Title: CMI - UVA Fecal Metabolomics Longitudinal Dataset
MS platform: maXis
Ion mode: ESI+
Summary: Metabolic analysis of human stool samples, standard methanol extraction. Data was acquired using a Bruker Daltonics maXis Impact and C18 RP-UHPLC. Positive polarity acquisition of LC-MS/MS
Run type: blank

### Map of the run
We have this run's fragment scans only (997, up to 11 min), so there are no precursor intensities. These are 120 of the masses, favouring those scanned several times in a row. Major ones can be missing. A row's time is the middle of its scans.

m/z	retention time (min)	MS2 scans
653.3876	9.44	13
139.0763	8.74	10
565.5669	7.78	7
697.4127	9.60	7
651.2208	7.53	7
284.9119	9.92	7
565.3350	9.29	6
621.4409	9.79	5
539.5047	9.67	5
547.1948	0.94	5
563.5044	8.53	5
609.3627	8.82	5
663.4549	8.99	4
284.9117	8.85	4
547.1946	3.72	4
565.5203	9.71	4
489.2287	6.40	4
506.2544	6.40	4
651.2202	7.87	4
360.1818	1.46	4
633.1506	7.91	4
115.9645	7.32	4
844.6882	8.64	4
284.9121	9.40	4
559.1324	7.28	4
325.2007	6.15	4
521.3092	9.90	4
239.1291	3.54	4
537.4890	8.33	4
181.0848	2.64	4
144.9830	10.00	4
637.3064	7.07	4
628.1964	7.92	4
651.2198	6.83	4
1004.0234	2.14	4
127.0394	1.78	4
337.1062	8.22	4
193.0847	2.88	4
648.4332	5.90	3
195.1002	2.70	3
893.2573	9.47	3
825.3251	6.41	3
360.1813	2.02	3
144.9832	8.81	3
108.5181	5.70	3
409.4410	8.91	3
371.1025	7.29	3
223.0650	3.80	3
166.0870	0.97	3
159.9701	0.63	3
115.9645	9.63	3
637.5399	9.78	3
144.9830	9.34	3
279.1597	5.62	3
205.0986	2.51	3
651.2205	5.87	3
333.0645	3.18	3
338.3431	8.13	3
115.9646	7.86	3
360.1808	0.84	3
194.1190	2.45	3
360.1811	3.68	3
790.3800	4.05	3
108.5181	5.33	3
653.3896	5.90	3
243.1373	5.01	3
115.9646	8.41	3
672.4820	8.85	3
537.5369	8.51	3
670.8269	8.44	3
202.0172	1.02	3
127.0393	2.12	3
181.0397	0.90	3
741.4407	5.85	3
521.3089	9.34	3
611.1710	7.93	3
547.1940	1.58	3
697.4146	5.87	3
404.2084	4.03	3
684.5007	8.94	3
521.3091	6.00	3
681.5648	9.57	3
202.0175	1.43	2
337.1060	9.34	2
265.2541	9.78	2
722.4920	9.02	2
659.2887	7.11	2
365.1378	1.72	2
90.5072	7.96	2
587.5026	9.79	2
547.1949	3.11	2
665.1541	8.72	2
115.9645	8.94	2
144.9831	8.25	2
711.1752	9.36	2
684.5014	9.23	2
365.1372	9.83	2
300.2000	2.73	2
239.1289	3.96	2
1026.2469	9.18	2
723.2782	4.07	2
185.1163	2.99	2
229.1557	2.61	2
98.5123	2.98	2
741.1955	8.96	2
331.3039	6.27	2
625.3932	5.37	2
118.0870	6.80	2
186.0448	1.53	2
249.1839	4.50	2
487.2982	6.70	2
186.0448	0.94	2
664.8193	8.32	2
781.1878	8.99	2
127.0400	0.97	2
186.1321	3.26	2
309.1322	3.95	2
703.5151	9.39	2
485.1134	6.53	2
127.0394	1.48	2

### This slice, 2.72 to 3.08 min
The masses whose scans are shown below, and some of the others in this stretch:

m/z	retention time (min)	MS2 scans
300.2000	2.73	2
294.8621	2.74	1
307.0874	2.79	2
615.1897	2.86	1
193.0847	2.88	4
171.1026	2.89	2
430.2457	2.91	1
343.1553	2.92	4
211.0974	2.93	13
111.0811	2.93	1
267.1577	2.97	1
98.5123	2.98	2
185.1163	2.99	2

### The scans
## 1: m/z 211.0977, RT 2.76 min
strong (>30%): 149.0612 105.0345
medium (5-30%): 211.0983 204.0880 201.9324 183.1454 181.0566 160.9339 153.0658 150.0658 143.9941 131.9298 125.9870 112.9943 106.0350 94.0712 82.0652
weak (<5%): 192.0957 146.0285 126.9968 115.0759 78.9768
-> The ion is C11H15O4+. This scan alone may not settle the call. Some main peaks are unassigned, so the spectrum may be mixed.

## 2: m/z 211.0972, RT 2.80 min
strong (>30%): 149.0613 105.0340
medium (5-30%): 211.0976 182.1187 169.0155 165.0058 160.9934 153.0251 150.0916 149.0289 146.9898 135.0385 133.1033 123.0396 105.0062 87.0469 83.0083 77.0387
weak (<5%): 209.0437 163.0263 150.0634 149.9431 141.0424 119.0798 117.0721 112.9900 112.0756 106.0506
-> Likely formula C11H14O4 ([M+H]+, ion C11H15O4+).
Chance of each structure for C11H14O4 [M+H]+:
2-(2-Hydroxyethoxy)ethyl benzoate, O=C(OCCOCCO)c1ccccc1 (0.38)
2-(methoxymethoxy)ethyl benzoate, COCOCCOC(=O)c1ccccc1 (0.16)
something else (0.46)
Peak formulas, by exact mass:
77.0387 C6H5+
105.0340 C7H5O+
211.0976 C11H15O4+ precursor

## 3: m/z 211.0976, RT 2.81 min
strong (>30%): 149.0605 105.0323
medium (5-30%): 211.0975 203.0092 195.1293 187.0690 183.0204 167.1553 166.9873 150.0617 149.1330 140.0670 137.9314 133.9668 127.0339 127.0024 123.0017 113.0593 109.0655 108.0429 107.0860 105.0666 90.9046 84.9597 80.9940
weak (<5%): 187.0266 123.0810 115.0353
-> Ion formula probably C11H15O4+. Class: Benzene and substituted derivatives.
Chance of each structure for C11H14O4 [M+H]+:
2-(2-Hydroxyethoxy)ethyl benzoate, O=C(OCCOCCO)c1ccccc1 (0.38)
2-(methoxymethoxy)ethyl benzoate, COCOCCOC(=O)c1ccccc1 (0.05)
something else (0.57)
Peak formulas, by exact mass:
107.0860 C8H11+
109.0655 C7H9O+
113.0593 C6H9O2+ (C5H6O2 lost)
123.0810 C8H11O+ (C3H4O3 lost)
127.0024 C5H3O4+ (C6H12 lost)
149.0605 C9H9O2+ (C2H6O2 lost)
211.0975 C11H15O4+ precursor

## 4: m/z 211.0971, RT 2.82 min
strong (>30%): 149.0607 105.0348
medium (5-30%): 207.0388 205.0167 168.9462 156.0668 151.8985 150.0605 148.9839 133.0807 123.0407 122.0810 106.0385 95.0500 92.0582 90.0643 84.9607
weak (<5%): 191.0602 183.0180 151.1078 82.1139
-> Likely 2-(2-Hydroxyethoxy)ethyl benzoate, O=C(OCCOCCO)c1ccccc1 (C11H14O4, [M+H]+). This scan alone may not settle the call.
Chance of each structure for C11H14O4 [M+H]+:
2-(2-Hydroxyethoxy)ethyl benzoate, O=C(OCCOCCO)c1ccccc1 (0.71)
something else (0.29)
Peak formulas, by exact mass:
95.0500 C6H7O+
149.0607 C9H9O2+ (piece *CCOC(=O)c1ccccc1)

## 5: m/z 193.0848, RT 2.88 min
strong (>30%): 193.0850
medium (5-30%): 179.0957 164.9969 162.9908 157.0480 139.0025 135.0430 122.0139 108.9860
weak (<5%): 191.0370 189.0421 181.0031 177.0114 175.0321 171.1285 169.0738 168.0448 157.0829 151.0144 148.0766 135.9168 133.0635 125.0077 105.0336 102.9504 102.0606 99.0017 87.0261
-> Ion formula probably C9H14NaO3+. This ion alone may not settle the call.

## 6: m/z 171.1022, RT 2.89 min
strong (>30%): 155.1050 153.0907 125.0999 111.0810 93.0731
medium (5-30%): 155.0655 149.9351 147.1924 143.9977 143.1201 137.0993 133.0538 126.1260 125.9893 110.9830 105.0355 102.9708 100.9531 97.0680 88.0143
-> Likely formula C9H14O3 ([M+H]+, ion C9H15O3+). Some main peaks are unassigned, so the spectrum may be mixed.

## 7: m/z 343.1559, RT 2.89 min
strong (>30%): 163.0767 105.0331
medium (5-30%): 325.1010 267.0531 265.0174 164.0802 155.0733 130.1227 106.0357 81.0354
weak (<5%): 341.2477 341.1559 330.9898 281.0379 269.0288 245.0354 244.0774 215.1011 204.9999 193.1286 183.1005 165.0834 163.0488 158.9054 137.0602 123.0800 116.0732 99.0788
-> The ion is C20H23O5+.

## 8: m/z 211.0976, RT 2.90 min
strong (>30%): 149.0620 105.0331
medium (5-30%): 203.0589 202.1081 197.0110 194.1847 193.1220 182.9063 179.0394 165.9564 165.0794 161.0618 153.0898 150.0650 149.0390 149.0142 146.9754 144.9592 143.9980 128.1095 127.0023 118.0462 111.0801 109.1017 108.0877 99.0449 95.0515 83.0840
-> The ion is C11H15O4+. This scan alone may not settle the call. Some main peaks are unassigned, so the spectrum may be mixed.

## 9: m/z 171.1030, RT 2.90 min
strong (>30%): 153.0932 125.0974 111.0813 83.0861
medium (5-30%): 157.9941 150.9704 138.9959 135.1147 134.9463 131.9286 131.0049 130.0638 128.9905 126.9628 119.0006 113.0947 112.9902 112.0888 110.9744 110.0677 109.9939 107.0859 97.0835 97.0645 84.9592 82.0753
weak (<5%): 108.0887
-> The ion is C9H15O3+. This scan alone may not settle the call.

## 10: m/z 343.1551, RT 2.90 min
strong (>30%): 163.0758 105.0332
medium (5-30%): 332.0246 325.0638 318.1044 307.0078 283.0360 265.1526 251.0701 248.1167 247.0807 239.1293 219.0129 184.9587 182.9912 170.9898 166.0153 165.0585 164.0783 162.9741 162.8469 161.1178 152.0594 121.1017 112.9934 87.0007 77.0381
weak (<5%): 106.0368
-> Likely Di(propylene glycol) dibenzoate, CC(COCC(C)OC(=O)c1ccccc1)OC(=O)c1ccccc1 or a close isomer (C20H22O5, [M+H]+).
Chance of each structure for C20H22O5 [M+H]+:
Di(propylene glycol) dibenzoate, CC(COCC(C)OC(=O)c1ccccc1)OC(=O)c1ccccc1 (0.41)
2-(2-benzoyloxypropoxy)propyl benzoate, CC(COC(=O)c1ccccc1)OCC(C)OC(=O)c1ccccc1 (0.23)
3-(3-benzoyloxypropoxy)propyl benzoate, O=C(OCCCOCCCOC(=O)c1ccccc1)c1ccccc1 (0.09)
something else (0.27)
Peak formulas, by exact mass:
77.0381 C6H5+
105.0332 C7H5O+
121.1017 C9H13+
161.1178 C8H17O3+
163.0758 C10H11O2+
239.1293 C13H19O4+

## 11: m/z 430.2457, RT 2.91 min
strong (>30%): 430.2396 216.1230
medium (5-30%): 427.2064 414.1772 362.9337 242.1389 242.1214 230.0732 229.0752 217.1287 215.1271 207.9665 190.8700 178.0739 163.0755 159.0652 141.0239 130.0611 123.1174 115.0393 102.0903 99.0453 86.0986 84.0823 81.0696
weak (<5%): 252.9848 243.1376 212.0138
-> Low-mass fragments fit 123.1174 C9H15+, 115.0393 C5H7O3+, 81.0696 C6H9+. No formula scored well. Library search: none.

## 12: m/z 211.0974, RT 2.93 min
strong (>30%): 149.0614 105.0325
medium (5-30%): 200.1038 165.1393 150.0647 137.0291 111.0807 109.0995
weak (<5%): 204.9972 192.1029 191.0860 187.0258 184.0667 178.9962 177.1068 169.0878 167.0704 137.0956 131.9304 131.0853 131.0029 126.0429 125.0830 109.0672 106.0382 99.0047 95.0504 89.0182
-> The ion is C11H15O4+. This scan alone may not settle the call. Some main peaks are unassigned, so the spectrum may be mixed.

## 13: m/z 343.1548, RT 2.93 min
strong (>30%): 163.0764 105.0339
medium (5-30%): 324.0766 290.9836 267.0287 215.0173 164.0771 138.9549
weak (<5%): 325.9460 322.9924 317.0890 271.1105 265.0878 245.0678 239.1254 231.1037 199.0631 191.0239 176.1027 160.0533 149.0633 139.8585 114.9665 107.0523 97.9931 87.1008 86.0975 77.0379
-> Likely Di(propylene glycol) dibenzoate, CC(COCC(C)OC(=O)c1ccccc1)OC(=O)c1ccccc1 or a close isomer (C20H22O5, [M+H]+).
Chance of each structure for C20H22O5 [M+H]+:
Di(propylene glycol) dibenzoate, CC(COCC(C)OC(=O)c1ccccc1)OC(=O)c1ccccc1 (0.41)
2-(2-benzoyloxypropoxy)propyl benzoate, CC(COC(=O)c1ccccc1)OCC(C)OC(=O)c1ccccc1 (0.25)
3-(3-benzoyloxypropoxy)propyl benzoate, O=C(OCCCOCCCOC(=O)c1ccccc1)c1ccccc1 (0.11)
something else (0.23)
Peak formulas, by exact mass:
105.0339 C7H5O+
163.0764 C10H11O2+
271.1105 C20H15O+

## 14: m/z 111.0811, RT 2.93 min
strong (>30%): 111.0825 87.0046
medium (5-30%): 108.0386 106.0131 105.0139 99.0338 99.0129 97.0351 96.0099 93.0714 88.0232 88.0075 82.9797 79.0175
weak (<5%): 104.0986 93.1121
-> Ion formula probably C7H11O+. Possibly formed in the source. Some main peaks are unassigned, so the spectrum may be mixed.

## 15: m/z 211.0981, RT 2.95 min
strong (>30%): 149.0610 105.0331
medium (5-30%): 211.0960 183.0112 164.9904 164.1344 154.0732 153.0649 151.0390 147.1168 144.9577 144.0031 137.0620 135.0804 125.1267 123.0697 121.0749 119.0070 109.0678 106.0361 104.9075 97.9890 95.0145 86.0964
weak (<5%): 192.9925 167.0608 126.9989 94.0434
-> The ion is C11H15O4+. This scan alone may not settle the call.

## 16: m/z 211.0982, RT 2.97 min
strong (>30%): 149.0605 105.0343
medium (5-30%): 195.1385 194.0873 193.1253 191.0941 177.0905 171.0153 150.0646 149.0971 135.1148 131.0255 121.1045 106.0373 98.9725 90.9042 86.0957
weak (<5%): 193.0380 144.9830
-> [M+H]+ of C11H14O4; best candidate, uncertain: 2-(2-Hydroxyethoxy)ethyl benzoate, O=C(OCCOCCO)c1ccccc1. Class: Benzene and substituted derivatives. This scan alone may not settle the call.
Chance of each structure for C11H14O4 [M+H]+:
2-(2-Hydroxyethoxy)ethyl benzoate, O=C(OCCOCCO)c1ccccc1 (0.68)
something else (0.32)
Peak formulas, by exact mass:
105.0343 C7H5O+
149.0605 C9H9O2+ (C2H6O2 lost)
149.0971 C10H13O+ (CH2O3 lost)

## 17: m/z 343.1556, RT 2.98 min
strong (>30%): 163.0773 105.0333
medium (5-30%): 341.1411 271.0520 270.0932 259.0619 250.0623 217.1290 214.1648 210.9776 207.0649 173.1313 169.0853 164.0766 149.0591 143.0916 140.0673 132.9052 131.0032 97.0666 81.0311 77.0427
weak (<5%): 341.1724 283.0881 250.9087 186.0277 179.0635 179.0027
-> The ion is C20H23O5+. Some main peaks are unassigned, so the spectrum may be mixed.

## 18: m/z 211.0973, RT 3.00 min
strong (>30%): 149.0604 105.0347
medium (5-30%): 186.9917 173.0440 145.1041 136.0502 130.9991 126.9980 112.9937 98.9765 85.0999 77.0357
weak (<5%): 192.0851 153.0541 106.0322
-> The ion is C11H15O4+. This scan alone may not settle the call.

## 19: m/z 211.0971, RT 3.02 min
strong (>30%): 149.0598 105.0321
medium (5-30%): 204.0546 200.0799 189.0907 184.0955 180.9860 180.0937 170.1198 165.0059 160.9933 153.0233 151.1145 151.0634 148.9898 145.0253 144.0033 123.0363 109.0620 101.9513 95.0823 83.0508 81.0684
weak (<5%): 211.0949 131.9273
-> Likely formula C11H14O4 ([M+H]+, ion C11H15O4+).

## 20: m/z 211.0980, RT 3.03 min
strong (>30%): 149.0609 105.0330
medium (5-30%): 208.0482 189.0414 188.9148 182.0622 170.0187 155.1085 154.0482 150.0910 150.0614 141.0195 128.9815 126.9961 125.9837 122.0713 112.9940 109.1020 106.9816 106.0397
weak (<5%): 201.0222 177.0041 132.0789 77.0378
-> Ion formula probably C11H15O4+. This scan alone may not settle the call.

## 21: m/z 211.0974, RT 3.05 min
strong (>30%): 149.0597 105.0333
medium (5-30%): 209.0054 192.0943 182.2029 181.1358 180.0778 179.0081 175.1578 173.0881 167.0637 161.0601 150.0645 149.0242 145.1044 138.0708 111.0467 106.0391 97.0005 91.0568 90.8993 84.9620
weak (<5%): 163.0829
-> Likely formula C11H14O4 ([M+H]+, ion C11H15O4+). This scan alone may not settle the call.
Chance of each structure for C11H14O4 [M+H]+:
2-(2-Hydroxyethoxy)ethyl benzoate, O=C(OCCOCCO)c1ccccc1 (0.31)
2-(methoxymethoxy)ethyl benzoate, COCOCCOC(=O)c1ccccc1 (0.16)
something else (0.53)
Peak formulas, by exact mass:
105.0333 C7H5O+
149.0242 C8H5O3+
149.0597 C9H9O2+ (C2H6O2 lost)
161.0601 C10H9O2+
180.0778 C10H12O3+•

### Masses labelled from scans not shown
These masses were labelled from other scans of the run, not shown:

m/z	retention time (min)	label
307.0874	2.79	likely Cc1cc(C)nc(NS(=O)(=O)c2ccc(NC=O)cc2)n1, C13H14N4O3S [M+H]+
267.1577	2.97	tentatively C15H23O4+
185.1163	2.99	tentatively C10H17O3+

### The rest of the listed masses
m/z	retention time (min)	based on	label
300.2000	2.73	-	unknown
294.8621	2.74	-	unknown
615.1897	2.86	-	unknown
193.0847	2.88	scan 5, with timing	probably [M+Na]+ of the molecule that gives 171.1026 (C9H14O3)
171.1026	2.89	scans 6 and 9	probably C9H14O3 [M+H]+ (the spectrum may be mixed)
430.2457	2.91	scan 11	unknown
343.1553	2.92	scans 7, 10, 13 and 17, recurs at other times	likely Di(propylene glycol) dibenzoate or an isomer, C20H22O5 [M+H]+, usually a lab contaminant (perhaps background, or a peak's tail)
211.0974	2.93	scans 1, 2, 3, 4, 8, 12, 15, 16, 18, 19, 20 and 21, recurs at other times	likely 2-(2-Hydroxyethoxy)ethyl benzoate, C11H14O4 [M+H]+, usually a lab contaminant (perhaps background, or a peak's tail)
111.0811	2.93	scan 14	tentatively C7H11O+ (the spectrum may be mixed)
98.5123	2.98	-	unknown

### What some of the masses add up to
- At 2.89 min, 2 masses probably come from one molecule, C9H14O3: 171.1026 [M+H]+ and 193.0847 [M+Na]+.